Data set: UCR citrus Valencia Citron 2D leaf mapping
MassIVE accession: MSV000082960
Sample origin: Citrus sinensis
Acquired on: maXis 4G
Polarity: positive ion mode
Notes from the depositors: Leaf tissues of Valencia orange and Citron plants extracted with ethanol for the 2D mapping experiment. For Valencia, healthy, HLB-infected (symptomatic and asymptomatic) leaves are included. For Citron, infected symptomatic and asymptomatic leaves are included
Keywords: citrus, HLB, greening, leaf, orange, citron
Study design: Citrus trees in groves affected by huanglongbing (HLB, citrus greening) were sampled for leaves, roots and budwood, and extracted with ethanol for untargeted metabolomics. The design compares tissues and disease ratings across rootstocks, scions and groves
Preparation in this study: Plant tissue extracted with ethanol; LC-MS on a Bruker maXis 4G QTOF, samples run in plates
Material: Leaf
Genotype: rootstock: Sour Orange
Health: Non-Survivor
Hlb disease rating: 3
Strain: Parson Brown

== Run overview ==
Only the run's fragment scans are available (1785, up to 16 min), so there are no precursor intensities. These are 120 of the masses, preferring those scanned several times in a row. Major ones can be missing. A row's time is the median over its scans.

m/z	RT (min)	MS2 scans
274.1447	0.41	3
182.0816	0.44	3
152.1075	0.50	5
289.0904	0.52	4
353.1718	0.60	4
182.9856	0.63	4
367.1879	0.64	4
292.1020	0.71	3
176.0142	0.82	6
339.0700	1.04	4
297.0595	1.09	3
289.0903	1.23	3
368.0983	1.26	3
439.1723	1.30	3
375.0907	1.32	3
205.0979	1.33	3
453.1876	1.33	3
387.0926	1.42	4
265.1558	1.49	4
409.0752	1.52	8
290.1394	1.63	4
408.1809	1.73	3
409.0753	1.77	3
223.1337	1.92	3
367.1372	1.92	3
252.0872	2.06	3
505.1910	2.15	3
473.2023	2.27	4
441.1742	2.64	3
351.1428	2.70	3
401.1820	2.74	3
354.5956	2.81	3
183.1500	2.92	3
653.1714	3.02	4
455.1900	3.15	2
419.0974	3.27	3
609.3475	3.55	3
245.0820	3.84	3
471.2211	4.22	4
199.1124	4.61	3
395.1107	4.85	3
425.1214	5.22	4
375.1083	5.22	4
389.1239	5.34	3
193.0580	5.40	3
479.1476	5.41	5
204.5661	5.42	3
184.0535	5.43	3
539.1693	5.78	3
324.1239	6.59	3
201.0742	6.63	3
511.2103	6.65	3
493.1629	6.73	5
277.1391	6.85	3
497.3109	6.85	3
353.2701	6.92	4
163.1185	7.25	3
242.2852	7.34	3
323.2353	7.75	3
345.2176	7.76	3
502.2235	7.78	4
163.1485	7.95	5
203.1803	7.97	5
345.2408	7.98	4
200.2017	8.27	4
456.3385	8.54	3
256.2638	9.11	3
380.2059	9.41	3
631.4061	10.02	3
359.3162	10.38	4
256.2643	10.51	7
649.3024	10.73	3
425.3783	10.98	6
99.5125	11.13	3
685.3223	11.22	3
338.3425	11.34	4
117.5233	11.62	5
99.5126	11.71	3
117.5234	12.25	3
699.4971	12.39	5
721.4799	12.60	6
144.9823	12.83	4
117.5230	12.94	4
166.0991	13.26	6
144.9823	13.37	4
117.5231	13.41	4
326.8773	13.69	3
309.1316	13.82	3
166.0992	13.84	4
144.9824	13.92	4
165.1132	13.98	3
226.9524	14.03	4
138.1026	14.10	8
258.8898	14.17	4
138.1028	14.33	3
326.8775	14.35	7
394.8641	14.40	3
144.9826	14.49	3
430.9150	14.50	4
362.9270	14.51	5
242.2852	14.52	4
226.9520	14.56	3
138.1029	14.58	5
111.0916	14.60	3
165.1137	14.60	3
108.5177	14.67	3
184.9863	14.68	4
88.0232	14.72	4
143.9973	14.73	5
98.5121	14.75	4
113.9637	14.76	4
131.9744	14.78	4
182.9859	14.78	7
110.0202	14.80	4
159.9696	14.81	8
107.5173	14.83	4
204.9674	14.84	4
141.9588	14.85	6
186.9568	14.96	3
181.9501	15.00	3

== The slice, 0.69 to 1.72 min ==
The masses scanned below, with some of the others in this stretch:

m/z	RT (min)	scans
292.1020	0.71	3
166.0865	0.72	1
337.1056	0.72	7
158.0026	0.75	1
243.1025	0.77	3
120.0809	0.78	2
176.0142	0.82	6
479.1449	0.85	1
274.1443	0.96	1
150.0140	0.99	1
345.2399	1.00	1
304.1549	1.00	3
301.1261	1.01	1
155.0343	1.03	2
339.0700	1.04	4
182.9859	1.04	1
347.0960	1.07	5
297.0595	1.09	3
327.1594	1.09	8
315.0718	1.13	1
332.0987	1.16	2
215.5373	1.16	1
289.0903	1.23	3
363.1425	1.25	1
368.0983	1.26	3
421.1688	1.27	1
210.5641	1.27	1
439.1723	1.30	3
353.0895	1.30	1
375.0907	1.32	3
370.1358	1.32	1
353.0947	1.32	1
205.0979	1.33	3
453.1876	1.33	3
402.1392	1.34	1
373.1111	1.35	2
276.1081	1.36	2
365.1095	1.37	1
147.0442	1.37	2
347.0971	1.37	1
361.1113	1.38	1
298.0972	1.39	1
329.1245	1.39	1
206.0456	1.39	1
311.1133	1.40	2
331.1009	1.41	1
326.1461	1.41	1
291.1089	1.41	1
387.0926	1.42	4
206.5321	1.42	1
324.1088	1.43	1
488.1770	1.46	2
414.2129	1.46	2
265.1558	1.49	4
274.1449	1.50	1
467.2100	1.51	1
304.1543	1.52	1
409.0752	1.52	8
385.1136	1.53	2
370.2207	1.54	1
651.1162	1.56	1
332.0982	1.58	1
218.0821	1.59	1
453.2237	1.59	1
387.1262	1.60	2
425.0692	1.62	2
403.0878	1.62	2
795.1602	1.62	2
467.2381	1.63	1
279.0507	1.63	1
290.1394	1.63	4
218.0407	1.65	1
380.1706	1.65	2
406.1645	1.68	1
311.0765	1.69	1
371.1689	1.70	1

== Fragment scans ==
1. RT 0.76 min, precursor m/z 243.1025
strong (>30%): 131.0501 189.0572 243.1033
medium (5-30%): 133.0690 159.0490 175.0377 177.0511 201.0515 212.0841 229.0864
Assigned ions: 229.0864 C14H13O3+, 175.0377 C10H7O3+, 131.0501 C9H7O+. The ion is C15H15O3+.

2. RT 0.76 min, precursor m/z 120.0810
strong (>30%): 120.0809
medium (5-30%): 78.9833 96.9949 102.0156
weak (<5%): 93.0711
Precursor loses HCN to 93.0711. Ion formula probably C8H10N+.

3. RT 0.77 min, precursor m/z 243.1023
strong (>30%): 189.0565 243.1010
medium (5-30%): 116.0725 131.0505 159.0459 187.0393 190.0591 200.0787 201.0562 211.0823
Precursor loses C3H6 to 201.0562, C4H8 to 187.0393. Peaks explained: 187.0393 C11H7O3+, 131.0505 C9H7O+. The ion is C15H15O3+.

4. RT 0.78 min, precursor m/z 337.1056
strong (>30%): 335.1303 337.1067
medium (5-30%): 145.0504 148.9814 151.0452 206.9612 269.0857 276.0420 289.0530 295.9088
Ion formula probably C18H18NaO5+. This ion alone may not settle the call.

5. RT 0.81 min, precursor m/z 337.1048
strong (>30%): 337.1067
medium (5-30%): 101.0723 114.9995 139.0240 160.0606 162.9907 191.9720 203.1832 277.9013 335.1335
Ion formula probably C18H18NaO5+. This ion alone may not settle the call.

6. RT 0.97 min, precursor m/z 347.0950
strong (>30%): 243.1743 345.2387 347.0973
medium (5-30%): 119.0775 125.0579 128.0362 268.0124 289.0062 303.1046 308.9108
Precursor loses CO2 to 303.1046. Ion formula probably C12H20NaO10+. This ion alone may not settle the call. Some main peaks are unassigned, so the spectrum may be mixed.

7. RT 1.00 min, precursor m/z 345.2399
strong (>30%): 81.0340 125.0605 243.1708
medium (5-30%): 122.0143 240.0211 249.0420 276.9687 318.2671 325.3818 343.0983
Ion formula probably C22H33O3+. This scan alone may not settle the call. Some main peaks are unassigned, so the spectrum may be mixed.

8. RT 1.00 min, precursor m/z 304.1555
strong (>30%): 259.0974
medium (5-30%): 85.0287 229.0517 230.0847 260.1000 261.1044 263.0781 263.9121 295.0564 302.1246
Precursor loses C2H7N to 259.0974. Ion formula probably C17H22NO4+. This scan alone may not settle the call. (p = 0.88)

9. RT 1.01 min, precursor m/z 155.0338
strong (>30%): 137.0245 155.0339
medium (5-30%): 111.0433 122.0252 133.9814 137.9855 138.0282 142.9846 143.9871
Ion C7H7O4+, likely [M+H]+ of C7H6O4; structure open. (p = 0.93). Class: Benzene and substituted derivatives. This scan alone may not settle the call.
Structure candidates for C7H6O4 [M+H]+, most likely first:
  2,5-dihydroxybenzoic acid, O=C(O)c1cc(O)ccc1O: 8%
  2,3-Dihydroxybenzoic acid, O=C(O)c1cccc(O)c1O: 7%
  2,4-Dihydroxybenzoic acid, O=C(O)c1ccc(O)cc1O: 6%
  2,6-Dihydroxybenzoic acid, O=C(O)c1c(O)cccc1O: 3%
  not listed: 76%

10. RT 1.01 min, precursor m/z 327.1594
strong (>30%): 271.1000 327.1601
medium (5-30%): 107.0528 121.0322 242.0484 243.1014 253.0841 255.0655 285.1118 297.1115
Precursor loses C3H6 to 285.1118. Peaks explained: 297.1115 C18H17O4+, 285.1118 C17H17O4+, 253.0841 C16H13O3+. The ion is C20H23O4+.

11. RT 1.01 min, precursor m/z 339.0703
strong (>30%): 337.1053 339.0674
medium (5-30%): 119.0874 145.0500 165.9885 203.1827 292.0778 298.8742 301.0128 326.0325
Ion formula probably C13H16NaO9+. This ion alone may not settle the call.

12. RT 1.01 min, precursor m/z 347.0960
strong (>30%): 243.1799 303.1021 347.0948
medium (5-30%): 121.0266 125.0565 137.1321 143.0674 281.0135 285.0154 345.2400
Ion formula probably C12H20NaO10+. This ion alone may not settle the call.

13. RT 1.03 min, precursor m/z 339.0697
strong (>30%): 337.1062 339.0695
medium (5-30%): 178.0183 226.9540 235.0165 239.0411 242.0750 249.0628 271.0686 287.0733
The ion is C13H16NaO9+. This ion alone may not settle the call.

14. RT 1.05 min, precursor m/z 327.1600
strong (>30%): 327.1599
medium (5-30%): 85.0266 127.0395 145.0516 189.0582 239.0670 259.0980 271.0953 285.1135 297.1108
Precursor loses C3H6 to 285.1135, C4H8 to 271.0953, C5H8 to 259.0980. Peaks explained: 297.1108 C18H17O4+, 285.1135 C17H17O4+, 271.0953 C16H15O4+. Ion C20H23O4+, likely [M+H]+ of C20H22O4; structure open.

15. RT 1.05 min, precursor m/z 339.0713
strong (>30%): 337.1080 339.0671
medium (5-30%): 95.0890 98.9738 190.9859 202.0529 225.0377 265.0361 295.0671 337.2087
Ion formula probably C13H16NaO9+. This ion alone may not settle the call.

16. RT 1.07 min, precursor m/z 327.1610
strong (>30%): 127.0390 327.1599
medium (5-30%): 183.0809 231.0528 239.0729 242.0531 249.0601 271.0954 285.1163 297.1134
Ion formula probably C20H23O4+.

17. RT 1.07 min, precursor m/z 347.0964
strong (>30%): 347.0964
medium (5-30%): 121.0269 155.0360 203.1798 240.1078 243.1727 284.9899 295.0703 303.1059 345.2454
Precursor loses CO2 to 303.1059. Ion formula probably C12H20NaO10+. This ion alone may not settle the call.

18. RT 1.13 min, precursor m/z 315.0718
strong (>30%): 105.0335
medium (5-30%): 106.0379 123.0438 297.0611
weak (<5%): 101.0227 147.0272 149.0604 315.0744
Precursor loses H2O to 297.0611. Assigned ions: 297.0611 C13H13O8+, 147.0272 C5H7O5+, 123.0438 C7H7O2+, 105.0335 C7H5O+, 101.0227 C4H5O3+. Tentatively 2-benzoyloxy-3,4,5-trihydroxyhexanedioic acid, O=C(OC(C(=O)O)C(O)C(O)C(O)C(=O)O)c1ccccc1 (C13H14O9, [M+H]+). (p = 0.65).
Structure candidates for C13H14O9 [M+H]+, most likely first:
  2-benzoyloxy-3,4,5-trihydroxyhexanedioic acid, O=C(OC(C(=O)O)C(O)C(O)C(O)C(=O)O)c1ccccc1: 65%
  not listed: 35%

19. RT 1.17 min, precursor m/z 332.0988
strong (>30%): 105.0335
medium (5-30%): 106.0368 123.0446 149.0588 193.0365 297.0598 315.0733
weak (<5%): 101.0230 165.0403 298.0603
Appears at about the same time as scan 18, and together they fit one molecule, C13H14O9, as [M+H]+ there and [M+NH4]+ here. The ion is then C13H18NO9+.
Structure candidates for C13H14O9 [M+NH4]+, most likely first:
  2-benzoyloxy-3,4,5-trihydroxyhexanedioic acid, O=C(OC(C(=O)O)C(O)C(O)C(O)C(=O)O)c1ccccc1: 50%
  O=C(OC(C(O)C(=O)O)C(O)C(O)C(=O)O)c1ccccc1 (in silico): 4%
  not listed: 46%

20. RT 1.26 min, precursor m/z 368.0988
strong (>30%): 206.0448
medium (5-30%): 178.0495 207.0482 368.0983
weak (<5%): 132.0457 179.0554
Assigned ions: 206.0448 C10H8NO4+, 178.0495 C9H8NO3+. Ion C16H18NO9+, likely [M+H]+ of C16H17NO9; structure open. (p = 0.98).
Structure candidates for C16H17NO9 [M+H]+, most likely first:
  Xanthurenate-8-O-glucoside, O=C(O)c1cc(O)c2cccc(OC3OC(CO)C(O)C(O)C3O)c2n1: 19%
  O=C(O)c1cc(OC2OC(CO)C(O)C(O)C2O)c2cccc(O)c2n1: 3%
  not listed: 78%

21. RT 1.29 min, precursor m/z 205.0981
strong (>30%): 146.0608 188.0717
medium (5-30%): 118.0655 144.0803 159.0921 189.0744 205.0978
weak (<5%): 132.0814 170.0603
C11H12N2O2, seen as [M+H]+. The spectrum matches Tryptophan, NC(Cc1c[nH]c2ccccc12)C(=O)O (MSI level 2). The isomer O=C(O)CNCc1c[nH]c2ccccc12 fits about as well.

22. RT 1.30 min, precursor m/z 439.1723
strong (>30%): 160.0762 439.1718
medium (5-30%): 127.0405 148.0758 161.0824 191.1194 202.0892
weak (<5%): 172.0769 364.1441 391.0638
Peaks explained: 191.1194 C11H15N2O+, 172.0769 C11H10NO+, 160.0762 C10H10NO+, 148.0758 C9H10NO+. Ion C20H27N2O9+, likely [M+H]+ of C20H26N2O9; structure open. (p = 0.96).
Structure candidates for C20H26N2O9 [M+H]+, most likely first:
  CNCCc1c[nH]c2ccc(OC3OC(COC(=O)CC(=O)O)C(O)C(O)C3O)cc12 (in silico): 18%
  not listed: 82%

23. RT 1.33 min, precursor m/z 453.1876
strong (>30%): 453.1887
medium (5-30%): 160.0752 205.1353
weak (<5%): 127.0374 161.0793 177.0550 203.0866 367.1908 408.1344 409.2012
Fragment formulas: 203.0866 C16H11+, 160.0752 C10H10NO+, 127.0374 C6H7O3+. Ion C21H29N2O9+, likely [M+H]+ of C21H28N2O9; structure open. (p = 0.94).
Structure candidates for C21H28N2O9 [M+H]+, most likely first:
  CN(C)CCc1c[nH]c2ccc(OC3OC(COC(=O)CC(=O)O)C(O)C(O)C3O)cc12 (in silico): 12%
  CN(C)CCc1c[nH]c2cccc(OC3OC(COC(=O)CC(=O)O)C(O)C(O)C3O)c12 (in silico): 6%
  not listed: 82%

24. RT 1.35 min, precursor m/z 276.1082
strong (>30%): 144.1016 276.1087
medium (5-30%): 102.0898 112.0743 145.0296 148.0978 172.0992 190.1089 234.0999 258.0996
Fragments: 190.1089 C8H16NO4+, 144.1016 C7H14NO2+. Ion C11H18NO7+, likely [M+H]+ of C11H17NO7; structure open. (p = 0.93)

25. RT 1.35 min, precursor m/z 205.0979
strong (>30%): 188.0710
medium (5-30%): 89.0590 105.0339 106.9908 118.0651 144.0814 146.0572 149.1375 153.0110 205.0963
Fragment formulas: 188.0710 C11H10NO2+, 118.0651 C8H8N+, 105.0339 C7H5O+. Ion C11H13N2O2+, likely [M+H]+ of C11H12N2O2; structure open. (p = 0.88).
Structure candidates for C11H12N2O2 [M+H]+, most likely first:
  2-(1H-indol-3-ylmethylamino)acetic acid, O=C(O)CNCc1c[nH]c2ccccc12: 9%
  Tryptophan, NC(Cc1c[nH]c2ccccc12)C(=O)O: 5%
  not listed: 86%

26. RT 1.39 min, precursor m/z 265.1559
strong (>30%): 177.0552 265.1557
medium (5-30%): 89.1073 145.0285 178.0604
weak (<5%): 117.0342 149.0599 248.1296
Peaks explained: 177.0552 C10H9O3+, 145.0285 C9H5O2+, 89.1073 C4H13N2+. C14H20N2O3, seen as [M+H]+. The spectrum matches Feruloylputrescine, COc1cc(C=CC(=O)NCCCCN)ccc1O (MSI level 2). Compound class: Phenylpropanoids and polyketides / Cinnamic acids and derivatives.

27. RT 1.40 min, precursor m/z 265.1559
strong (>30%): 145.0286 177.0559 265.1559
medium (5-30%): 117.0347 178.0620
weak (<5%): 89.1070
Marker ions: 177.0559 feruloyl acylium. C14H20N2O3, seen as [M+H]+. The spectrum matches Feruloylputrescine, COc1cc(C=CC(=O)NCCCCN)ccc1O (MSI level 2). (Phenylpropanoids and polyketides / Cinnamic acids and derivatives)

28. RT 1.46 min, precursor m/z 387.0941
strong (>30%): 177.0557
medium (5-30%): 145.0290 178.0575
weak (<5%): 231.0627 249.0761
Assigned product ions: 177.0557 C10H9O3+, 145.0290 C9H5O2+. Ion C16H19O11+, likely [M+H]+ of C16H18O11; structure open. (p = 0.95)

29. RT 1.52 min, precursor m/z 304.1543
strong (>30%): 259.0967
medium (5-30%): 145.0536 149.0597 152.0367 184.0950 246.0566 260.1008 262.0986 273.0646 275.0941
Precursor loses C2H7N to 259.0967. Peaks explained: 259.0967 C15H15O4+, 184.0950 C9H14NO3+, 149.0597 C9H9O2+. Ion formula probably C17H22NO4+. (p = 0.84)

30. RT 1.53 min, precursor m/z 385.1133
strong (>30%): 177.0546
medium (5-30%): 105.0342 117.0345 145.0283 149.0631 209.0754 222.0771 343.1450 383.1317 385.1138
Assigned ions: 177.0546 C10H9O3+, 145.0283 C9H5O2+, 105.0342 C7H5O+. Ion C17H21O10+, likely [M+H]+ of C17H20O10; structure open. (p = 0.80)

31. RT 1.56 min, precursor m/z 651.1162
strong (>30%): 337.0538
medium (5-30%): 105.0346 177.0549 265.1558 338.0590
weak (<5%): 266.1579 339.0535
Ion formula probably C26H28NaO18+. This scan alone may not settle the call. (p = 0.74)

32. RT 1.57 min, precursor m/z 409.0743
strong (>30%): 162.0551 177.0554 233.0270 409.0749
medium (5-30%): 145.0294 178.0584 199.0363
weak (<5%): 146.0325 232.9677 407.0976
Assigned ions: 199.0363 C10H8NaO3+, 177.0554 C10H9O3+. The ion is C16H18NaO11+. (p = 0.98)

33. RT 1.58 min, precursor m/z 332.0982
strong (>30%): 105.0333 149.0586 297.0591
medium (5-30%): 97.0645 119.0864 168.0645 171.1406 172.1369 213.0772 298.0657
Precursor loses H2O + NH3 to 297.0591. Ion C13H18NO9+, likely [M+NH4]+ of C13H14O9; structure open. This scan alone may not settle the call. (p = 0.92).
Structure candidates for C13H14O9 [M+NH4]+, most likely first:
  2-benzoyloxy-3,4,5-trihydroxyhexanedioic acid, O=C(OC(C(=O)O)C(O)C(O)C(O)C(=O)O)c1ccccc1: 45%
  O=C(OC(C(O)C(=O)O)C(O)C(O)C(=O)O)c1ccccc1 (in silico): 4%
  not listed: 51%

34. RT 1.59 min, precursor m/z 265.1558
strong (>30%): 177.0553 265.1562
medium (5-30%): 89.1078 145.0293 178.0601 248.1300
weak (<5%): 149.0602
[M+H]+ of C14H20N2O3. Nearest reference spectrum Feruloylputrescine, Oc1ccc(C=CC(=O)NCCCCN)cc1OC; the fit is partial, so an isomer is as likely.

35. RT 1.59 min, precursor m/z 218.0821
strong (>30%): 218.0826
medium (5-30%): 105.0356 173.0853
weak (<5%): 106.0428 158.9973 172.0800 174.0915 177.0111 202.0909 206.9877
Ion formula probably C12H12NO3+. This scan alone may not settle the call.

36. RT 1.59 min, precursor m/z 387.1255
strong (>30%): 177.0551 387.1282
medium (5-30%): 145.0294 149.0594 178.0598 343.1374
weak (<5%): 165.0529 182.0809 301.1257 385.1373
Precursor loses CO2 to 343.1374. Ranked ion formulas (unconfirmed): C15H24NaO10+ 0.17.

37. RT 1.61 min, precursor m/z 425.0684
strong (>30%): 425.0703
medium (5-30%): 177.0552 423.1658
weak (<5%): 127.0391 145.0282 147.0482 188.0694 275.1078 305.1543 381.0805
Precursor loses CO2 to 381.0805. The ion is C16H18NaO12+. This ion alone may not settle the call.

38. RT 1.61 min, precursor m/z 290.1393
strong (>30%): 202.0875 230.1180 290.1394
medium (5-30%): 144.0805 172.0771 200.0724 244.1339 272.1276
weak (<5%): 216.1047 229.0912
Peaks explained: 272.1276 C16H18NO3+, 244.1339 C15H18NO2+, 230.1180 C14H16NO2+, 202.0875 C12H12NO2+, 172.0771 C11H10NO+, 144.0805 C10H10N+. Ion C16H20NO4+, likely [M+H]+ of C16H19NO4; structure open. (p = 0.95) Class: Quinolines and derivatives.

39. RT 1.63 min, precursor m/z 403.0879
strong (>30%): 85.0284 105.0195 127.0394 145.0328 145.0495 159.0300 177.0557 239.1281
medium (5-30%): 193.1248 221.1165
Assigned product ions: 177.0557 C10H9O3+, 159.0300 C6H7O5+, 145.0495 C6H9O4+, 127.0394 C6H7O3+, 105.0195 C3H5O4+, 85.0284 C4H5O2+. Ion C16H19O12+, likely [M+H]+ of C16H18O12; structure open. (p = 0.92)

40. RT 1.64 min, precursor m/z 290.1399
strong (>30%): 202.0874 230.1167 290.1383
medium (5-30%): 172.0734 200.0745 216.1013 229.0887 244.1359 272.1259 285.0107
Fragment formulas: 272.1259 C16H18NO3+, 230.1167 C14H16NO2+, 216.1013 C13H14NO2+, 202.0874 C12H12NO2+. Ion C16H20NO4+, likely [M+H]+ of C16H19NO4; structure open. (p = 0.94)

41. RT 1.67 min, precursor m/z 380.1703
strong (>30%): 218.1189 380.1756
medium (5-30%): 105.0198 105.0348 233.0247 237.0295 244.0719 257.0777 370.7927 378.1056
Precursor loses C6H10O5 to 218.1189.

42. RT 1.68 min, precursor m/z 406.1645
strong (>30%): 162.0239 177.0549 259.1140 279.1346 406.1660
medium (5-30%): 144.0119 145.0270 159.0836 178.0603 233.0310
Ion formula probably C24H24NO5+. This scan alone may not settle the call.

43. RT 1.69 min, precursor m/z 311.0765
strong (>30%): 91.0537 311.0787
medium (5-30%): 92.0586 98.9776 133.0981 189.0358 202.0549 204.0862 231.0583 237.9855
Ion formula probably C14H15O8+. This scan alone may not settle the call.

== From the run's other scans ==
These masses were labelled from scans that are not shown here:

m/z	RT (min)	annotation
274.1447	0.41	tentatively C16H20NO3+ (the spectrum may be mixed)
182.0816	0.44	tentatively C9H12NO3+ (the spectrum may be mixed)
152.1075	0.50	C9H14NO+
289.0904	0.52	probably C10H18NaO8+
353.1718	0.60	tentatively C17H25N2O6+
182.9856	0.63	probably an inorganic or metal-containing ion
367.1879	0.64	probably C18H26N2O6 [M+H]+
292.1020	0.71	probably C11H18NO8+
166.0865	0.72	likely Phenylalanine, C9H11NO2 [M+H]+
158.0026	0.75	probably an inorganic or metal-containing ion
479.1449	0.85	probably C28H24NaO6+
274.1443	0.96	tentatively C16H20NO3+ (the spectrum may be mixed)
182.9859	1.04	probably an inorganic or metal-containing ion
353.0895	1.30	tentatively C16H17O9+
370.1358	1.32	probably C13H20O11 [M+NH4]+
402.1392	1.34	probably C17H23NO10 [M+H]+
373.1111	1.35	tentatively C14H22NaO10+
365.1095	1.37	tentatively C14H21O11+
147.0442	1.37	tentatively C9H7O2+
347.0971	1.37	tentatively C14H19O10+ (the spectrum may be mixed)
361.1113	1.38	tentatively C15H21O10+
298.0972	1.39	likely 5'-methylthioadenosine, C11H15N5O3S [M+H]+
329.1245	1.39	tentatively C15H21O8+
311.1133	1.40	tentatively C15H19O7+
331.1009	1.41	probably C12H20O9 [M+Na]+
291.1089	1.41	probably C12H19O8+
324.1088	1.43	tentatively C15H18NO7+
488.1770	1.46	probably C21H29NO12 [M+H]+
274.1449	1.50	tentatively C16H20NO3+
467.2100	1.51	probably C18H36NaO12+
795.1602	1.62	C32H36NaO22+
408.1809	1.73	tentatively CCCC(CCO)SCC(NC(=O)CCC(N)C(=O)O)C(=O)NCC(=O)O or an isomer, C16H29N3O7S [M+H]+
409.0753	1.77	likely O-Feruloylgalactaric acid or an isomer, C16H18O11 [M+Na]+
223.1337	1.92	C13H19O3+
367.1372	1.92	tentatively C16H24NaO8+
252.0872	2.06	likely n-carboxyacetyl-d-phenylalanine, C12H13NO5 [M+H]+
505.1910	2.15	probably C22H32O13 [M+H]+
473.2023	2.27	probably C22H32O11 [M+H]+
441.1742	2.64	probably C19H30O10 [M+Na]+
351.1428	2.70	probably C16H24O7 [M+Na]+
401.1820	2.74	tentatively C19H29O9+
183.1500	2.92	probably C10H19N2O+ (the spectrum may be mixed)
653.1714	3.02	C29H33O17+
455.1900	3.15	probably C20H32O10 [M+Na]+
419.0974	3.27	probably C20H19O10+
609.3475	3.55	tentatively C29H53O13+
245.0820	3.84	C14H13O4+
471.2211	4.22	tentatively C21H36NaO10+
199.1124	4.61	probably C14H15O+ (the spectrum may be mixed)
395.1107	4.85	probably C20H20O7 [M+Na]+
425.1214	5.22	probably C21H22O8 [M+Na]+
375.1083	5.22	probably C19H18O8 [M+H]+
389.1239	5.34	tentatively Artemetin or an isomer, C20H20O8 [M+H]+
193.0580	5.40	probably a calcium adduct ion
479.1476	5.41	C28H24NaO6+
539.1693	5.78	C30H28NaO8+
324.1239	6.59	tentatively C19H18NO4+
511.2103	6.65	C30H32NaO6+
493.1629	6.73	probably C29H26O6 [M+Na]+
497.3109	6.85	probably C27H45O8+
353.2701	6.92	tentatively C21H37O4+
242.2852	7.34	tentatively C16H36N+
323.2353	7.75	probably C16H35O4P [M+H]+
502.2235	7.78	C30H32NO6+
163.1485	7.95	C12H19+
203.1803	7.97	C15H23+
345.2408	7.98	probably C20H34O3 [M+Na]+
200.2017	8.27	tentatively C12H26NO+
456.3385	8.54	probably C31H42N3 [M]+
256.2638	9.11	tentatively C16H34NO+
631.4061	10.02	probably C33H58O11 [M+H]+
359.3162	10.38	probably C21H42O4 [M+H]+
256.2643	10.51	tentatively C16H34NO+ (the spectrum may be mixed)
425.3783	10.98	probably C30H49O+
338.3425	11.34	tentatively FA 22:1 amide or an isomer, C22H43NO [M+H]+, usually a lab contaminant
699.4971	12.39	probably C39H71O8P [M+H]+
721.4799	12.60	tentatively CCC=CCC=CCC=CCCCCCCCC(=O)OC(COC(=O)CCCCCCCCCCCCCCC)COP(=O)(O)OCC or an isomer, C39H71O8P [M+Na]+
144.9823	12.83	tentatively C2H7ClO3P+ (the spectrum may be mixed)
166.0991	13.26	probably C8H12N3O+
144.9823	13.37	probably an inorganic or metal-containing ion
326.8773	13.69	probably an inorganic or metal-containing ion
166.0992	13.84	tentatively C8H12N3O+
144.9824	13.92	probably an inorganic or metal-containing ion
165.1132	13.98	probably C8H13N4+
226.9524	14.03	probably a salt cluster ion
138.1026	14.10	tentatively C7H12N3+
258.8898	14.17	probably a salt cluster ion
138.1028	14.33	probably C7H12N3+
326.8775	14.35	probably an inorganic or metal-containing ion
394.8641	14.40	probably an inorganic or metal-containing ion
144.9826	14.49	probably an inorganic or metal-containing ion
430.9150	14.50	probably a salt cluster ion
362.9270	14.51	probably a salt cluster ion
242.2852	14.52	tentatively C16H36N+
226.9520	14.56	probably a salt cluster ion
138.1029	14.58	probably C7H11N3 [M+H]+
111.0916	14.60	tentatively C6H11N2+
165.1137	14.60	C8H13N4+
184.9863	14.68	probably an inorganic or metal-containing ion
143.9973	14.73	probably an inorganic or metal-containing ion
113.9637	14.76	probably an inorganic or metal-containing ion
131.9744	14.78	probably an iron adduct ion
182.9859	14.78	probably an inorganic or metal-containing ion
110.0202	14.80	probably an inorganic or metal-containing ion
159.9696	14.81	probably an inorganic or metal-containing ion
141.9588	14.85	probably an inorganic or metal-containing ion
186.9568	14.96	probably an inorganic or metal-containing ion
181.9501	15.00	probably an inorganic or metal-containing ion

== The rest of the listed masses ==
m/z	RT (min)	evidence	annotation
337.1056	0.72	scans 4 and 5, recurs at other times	tentatively C18H18NaO5+ (perhaps background, or a peak's tail)
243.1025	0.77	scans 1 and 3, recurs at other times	probably C15H15O3+ (perhaps background, or a peak's tail)
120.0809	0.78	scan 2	tentatively C8H10N+
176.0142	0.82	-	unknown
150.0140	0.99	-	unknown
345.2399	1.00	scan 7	tentatively C22H33O3+ (the spectrum may be mixed)
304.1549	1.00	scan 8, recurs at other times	tentatively C17H22NO4+ (perhaps background, or a peak's tail)
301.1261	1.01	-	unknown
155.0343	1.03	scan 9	probably C7H6O4 [M+H]+
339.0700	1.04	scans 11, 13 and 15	tentatively C13H16NaO9+
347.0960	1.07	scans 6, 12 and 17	tentatively C12H20NaO10+ (the spectrum may be mixed)
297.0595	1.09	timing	probably [M+H-H2O]+ of the molecule that gives 315.0718 (C13H14O9)
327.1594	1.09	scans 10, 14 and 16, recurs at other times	probably C20H22O4 [M+H]+ (perhaps background, or a peak's tail)
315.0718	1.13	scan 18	tentatively 2-benzoyloxy-3,4,5-trihydroxyhexanedioic acid, C13H14O9 [M+H]+
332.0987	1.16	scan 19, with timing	probably [M+NH4]+ of the molecule that gives 315.0718 (C13H14O9)
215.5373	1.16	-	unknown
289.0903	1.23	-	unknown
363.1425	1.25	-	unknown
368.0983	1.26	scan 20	probably C16H17NO9 [M+H]+
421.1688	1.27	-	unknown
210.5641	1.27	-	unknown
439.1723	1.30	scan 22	probably C20H26N2O9 [M+H]+
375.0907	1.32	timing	probably [M+Na]+ of the molecule that gives 370.1358 (C13H20O11)
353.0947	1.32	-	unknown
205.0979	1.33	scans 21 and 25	putatively Tryptophan or an isomer, C11H12N2O2 [M+H]+
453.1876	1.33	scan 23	probably C21H28N2O9 [M+H]+
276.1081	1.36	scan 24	probably C11H17NO7 [M+H]+
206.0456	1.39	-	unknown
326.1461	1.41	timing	probably [M+NH4]+ of the molecule that gives 331.1009 (C12H20O9)
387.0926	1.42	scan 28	probably C16H18O11 [M+H]+
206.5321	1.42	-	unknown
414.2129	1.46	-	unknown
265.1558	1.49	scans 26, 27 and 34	putatively Feruloylputrescine, C14H20N2O3 [M+H]+
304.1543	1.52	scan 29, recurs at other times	tentatively C17H22NO4+ (perhaps background, or a peak's tail)
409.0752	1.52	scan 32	C16H18NaO11+
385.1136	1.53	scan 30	probably C17H20O10 [M+H]+
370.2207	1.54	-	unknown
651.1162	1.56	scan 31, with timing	probably [2M+Na]+ of the molecule that gives 332.0982 (C13H14O9)
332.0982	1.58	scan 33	probably C13H14O9 [M+NH4]+
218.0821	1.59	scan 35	tentatively C12H12NO3+
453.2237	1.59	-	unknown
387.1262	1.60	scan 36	unknown
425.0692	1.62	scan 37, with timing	probably [M+Na]+ of the molecule that gives 403.0878 (C16H18O12)
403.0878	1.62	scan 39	probably C16H18O12 [M+H]+
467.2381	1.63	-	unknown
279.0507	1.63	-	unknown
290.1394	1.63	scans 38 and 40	probably C16H19NO4 [M+H]+
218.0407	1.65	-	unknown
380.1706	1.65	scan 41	unknown
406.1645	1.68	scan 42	tentatively C24H24NO5+
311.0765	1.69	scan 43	tentatively C14H15O8+
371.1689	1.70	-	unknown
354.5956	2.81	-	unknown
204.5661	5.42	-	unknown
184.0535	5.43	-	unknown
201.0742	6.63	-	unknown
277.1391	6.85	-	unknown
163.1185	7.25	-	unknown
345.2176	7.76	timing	probably [M+Na]+ of the molecule that gives 323.2353 (C16H35O4P)
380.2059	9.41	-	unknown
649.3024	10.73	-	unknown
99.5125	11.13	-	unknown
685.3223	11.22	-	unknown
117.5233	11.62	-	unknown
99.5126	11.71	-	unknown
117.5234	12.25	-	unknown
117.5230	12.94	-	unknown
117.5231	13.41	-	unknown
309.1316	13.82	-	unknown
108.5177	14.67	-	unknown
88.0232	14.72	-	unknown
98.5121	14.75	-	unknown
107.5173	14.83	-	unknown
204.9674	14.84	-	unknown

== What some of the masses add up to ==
- At 1.13 min, 3 masses probably come from one molecule, tentatively 2-benzoyloxy-3,4,5-trihydroxyhexanedioic acid (C13H14O9): 315.0718 [M+H]+, 332.0987 [M+NH4]+ and 297.0595 [M+H-H2O]+.
- At 1.32 min, 2 masses probably come from one molecule, C13H20O11: 370.1358 [M+NH4]+ and 375.0907 [M+Na]+.
- At 1.41 min, 2 masses probably come from one molecule, C12H20O9: 331.1009 [M+Na]+ and 326.1461 [M+NH4]+.
- At 1.58 min, 2 masses probably come from one molecule, C13H14O9: 332.0982 [M+NH4]+ and 651.1162 [2M+Na]+.
- At 1.62 min, 2 masses probably come from one molecule, C16H18O12: 403.0878 [M+H]+ and 425.0692 [M+Na]+.
- At 7.75 min, 2 masses probably come from one molecule, C16H35O4P: 323.2353 [M+H]+ and 345.2176 [M+Na]+.